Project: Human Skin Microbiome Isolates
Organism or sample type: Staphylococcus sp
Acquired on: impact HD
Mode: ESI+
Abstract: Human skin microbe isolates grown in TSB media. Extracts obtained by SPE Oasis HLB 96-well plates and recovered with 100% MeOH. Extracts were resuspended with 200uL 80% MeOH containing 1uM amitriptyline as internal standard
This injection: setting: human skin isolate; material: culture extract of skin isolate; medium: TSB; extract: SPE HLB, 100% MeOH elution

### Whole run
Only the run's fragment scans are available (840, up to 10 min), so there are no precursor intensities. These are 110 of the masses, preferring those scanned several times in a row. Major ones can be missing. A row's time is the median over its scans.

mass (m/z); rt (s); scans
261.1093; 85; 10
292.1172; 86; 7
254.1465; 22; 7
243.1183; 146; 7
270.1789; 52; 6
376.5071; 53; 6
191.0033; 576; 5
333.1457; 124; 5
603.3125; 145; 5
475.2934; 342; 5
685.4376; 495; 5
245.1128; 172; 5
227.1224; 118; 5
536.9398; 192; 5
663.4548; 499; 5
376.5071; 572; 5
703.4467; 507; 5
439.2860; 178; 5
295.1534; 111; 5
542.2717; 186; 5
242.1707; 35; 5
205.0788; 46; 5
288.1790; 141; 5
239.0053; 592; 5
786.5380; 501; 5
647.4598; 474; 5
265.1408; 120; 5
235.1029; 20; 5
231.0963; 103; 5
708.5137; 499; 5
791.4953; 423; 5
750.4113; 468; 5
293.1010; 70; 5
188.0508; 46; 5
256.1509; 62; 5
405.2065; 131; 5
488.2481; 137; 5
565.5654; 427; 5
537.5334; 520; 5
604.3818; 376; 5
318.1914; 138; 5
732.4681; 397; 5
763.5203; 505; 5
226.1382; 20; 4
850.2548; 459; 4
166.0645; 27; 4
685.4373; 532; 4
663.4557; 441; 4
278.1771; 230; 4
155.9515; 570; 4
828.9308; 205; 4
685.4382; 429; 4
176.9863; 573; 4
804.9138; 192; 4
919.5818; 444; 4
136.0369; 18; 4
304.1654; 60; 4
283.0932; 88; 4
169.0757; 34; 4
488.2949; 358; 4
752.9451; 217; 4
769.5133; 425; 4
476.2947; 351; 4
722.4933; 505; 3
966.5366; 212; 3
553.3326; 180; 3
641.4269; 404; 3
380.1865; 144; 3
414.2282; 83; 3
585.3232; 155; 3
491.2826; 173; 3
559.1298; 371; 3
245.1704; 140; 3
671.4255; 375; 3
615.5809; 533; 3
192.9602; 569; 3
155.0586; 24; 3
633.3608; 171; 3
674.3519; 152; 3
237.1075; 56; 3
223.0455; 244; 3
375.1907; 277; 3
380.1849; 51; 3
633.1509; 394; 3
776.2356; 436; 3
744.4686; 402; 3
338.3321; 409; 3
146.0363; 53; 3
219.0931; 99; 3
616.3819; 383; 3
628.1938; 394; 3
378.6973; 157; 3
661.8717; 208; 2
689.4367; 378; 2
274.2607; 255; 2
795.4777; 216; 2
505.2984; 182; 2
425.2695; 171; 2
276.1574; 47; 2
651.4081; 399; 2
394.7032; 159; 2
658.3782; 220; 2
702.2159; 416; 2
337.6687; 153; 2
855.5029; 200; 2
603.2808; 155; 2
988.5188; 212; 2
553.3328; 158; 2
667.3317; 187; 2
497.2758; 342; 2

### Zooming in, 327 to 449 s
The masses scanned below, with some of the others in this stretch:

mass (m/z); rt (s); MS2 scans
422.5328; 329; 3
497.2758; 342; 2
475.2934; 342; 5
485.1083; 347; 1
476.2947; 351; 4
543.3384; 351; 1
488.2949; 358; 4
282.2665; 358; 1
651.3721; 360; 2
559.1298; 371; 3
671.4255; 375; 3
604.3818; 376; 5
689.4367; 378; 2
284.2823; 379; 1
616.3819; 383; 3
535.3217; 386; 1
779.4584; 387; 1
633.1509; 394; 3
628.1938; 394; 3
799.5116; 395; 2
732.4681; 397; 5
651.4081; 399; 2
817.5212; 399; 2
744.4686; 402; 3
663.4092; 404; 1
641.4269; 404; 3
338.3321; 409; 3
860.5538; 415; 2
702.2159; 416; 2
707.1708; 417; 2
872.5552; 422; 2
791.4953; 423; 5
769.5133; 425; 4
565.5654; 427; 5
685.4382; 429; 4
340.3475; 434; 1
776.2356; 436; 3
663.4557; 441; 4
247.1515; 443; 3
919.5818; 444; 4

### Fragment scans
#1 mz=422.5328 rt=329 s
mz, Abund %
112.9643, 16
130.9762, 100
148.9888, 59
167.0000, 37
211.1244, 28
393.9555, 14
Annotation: Likely inorganic or metal-containing ion. Estimated probability 0.80.

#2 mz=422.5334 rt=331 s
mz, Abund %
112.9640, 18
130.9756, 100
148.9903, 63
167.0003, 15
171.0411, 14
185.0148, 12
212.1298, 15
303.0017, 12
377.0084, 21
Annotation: Likely inorganic or metal-containing ion. Estimated probability 0.80.

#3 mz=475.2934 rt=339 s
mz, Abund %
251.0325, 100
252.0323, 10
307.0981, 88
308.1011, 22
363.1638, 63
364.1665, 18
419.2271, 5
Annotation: Ion formula probably C26H35N8O+. Another ion of the same compound would help confirm this. Much of the strong signal is not assigned to this ion.

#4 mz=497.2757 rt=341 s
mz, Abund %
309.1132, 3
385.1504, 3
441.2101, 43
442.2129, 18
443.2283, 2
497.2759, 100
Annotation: Ion formula probably C26H34N8NaO+. A better scan would help confirm this.

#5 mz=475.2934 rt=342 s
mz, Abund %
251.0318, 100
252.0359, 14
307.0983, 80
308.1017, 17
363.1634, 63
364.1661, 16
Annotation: Ion formula probably C26H35N8O+. Another ion of the same compound would help confirm this. Much of the strong signal is not assigned to this ion.

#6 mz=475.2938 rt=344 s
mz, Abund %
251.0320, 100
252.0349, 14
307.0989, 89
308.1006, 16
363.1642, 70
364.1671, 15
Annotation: Ion formula probably C26H35N8O+. Another ion of the same compound would help confirm this. Much of the strong signal is not assigned to this ion.

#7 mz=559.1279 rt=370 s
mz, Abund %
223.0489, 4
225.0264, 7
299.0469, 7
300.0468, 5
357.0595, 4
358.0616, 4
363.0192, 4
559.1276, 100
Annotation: Ion formula probably C26H25ClN6NaO3S+. A better scan would help confirm this. Estimated probability 0.65.
Structure candidates for C26H25ClN6O3S [M+Na]+, most likely first: N#CCCN(C1CCCC1)S(=O)(=O)c1ccc(Nc2ncc3c(n2)-c2ccc(Cl)cc2NC(=O)C3)cc1 0.08; [C-]#[N+]CCN(C1CCCC1)S(=O)(=O)c1ccc(Nc2ncc3c(n2)-c2ccc(Cl)cc2NC(=O)C3)cc1 0.03; not listed 0.89

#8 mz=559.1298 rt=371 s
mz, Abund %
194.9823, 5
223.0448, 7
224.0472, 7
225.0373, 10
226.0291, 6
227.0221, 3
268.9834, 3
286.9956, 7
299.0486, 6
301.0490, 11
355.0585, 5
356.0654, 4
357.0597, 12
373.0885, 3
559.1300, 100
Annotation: Ion formula probably C26H25ClN6NaO3S+. A better scan would help confirm this. Estimated probability 0.69.
Annotated peaks: 559.1300 = C26H25ClN6NaO3S+ (precursor); 225.0373 = C14H9OS+
Structure candidates for C26H25ClN6O3S [M+Na]+, most likely first: N#CCCN(C1CCCC1)S(=O)(=O)c1ccc(Nc2ncc3c(n2)-c2ccc(Cl)cc2NC(=O)C3)cc1 0.08; [C-]#[N+]CCN(C1CCCC1)S(=O)(=O)c1ccc(Nc2ncc3c(n2)-c2ccc(Cl)cc2NC(=O)C3)cc1 0.03; not listed 0.89

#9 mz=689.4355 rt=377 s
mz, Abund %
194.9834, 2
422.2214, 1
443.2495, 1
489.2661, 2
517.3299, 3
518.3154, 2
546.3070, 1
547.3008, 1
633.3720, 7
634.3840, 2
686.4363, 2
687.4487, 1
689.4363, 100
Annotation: Ion formula probably C34H67NaO10P+. A better scan would help confirm this.

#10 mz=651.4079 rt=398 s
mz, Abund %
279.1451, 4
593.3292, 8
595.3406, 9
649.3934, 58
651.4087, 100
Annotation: Ion formula probably C34H60NaO10+. A better scan would help confirm this.

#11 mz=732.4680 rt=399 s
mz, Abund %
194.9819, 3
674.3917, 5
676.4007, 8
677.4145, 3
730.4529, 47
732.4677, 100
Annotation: Ranked ion formulas (unconfirmed): C41H66NO10+ 0.12.

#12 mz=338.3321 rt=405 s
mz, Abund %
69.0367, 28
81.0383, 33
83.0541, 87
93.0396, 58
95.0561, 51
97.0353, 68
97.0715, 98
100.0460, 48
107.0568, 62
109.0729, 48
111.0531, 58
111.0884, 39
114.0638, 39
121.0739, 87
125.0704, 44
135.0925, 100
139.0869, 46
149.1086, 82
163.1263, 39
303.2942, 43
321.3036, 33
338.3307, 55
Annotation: Precursor loses H2O + NH3 to 303.2942.

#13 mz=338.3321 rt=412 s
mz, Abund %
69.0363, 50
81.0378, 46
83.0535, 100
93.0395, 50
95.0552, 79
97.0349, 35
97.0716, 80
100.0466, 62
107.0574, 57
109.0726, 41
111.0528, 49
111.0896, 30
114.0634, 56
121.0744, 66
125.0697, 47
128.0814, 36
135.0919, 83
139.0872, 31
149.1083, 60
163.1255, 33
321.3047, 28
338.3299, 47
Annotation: Precursor loses NH3 to 321.3047. Low-mass fragments fit 135.0919 C8H11N2+, 128.0814 C5H10N3O+.

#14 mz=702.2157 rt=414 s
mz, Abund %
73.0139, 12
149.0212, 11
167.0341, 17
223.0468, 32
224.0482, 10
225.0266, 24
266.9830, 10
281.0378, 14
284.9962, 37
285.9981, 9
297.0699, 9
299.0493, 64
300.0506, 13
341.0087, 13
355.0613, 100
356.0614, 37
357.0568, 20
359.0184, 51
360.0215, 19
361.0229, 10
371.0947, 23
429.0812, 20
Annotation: Ranked ion formulas (unconfirmed): C32H36N3O15+ 0.13.

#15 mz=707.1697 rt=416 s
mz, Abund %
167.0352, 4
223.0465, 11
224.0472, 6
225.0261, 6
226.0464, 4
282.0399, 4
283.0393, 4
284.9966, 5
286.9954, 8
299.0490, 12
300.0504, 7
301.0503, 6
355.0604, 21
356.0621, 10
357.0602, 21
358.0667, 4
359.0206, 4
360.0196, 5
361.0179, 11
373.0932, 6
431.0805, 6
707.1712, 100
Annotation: Ranked ion formulas (unconfirmed): C30H35N4O12S2+ 0.12.

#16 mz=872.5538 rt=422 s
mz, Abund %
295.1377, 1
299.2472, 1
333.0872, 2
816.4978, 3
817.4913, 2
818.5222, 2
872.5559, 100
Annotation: Ion formula probably C49H78NO12+.

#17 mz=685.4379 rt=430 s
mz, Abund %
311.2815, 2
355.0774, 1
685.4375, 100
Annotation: Ion formula probably C37H67O7P2+. A better scan would help confirm this.

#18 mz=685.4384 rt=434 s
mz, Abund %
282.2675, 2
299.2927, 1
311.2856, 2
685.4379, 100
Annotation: Ion formula probably C37H67O7P2+. A better scan would help confirm this.

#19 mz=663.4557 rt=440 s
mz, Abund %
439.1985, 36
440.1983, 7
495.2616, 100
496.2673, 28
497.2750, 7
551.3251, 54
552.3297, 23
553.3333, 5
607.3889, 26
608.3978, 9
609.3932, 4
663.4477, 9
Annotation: Ion formula C42H64O4P+; adduct and structure open. A better scan would help confirm this.

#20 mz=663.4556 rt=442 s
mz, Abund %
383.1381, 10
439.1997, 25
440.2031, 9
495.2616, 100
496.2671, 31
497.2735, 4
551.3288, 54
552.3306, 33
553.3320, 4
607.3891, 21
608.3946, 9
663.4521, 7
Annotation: Ion formula C42H64O4P+; adduct and structure open. A better scan would help confirm this.

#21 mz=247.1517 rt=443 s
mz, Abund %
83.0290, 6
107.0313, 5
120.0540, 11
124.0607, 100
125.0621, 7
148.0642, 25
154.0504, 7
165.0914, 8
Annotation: Unassigned.

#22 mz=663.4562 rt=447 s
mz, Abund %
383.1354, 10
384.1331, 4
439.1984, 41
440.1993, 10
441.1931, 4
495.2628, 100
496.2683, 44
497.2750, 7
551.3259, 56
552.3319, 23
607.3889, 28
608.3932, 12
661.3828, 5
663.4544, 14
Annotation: Ion formula C42H64O4P+; adduct and structure open. A better scan would help confirm this.

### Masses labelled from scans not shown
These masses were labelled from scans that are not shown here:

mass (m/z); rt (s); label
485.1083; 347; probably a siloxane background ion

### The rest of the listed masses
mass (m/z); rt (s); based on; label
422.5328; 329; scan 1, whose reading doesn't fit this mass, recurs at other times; unknown (perhaps background, or a peak's tail)
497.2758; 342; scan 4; tentatively C26H34N8NaO+
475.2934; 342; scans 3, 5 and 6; tentatively C26H35N8O+ (the spectrum may be mixed)
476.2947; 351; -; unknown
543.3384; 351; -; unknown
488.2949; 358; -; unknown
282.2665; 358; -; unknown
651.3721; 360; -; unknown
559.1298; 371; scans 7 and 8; tentatively C26H25ClN6NaO3S+
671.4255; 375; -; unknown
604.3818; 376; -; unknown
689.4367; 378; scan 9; tentatively C34H67NaO10P+
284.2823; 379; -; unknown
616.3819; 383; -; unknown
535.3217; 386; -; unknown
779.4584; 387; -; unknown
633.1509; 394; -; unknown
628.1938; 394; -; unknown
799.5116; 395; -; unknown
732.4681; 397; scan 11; unknown
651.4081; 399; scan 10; tentatively C34H60NaO10+
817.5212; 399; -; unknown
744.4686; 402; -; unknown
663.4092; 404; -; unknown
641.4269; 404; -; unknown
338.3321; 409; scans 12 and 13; unknown
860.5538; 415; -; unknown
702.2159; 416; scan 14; unknown
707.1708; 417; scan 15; unknown
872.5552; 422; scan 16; tentatively C49H78NO12+
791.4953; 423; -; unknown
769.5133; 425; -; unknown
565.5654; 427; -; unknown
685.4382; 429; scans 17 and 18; tentatively C37H67O7P2+
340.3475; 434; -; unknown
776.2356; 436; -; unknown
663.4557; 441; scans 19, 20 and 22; probably C42H64O4P+
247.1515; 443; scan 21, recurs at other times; unknown (perhaps background, or a peak's tail)
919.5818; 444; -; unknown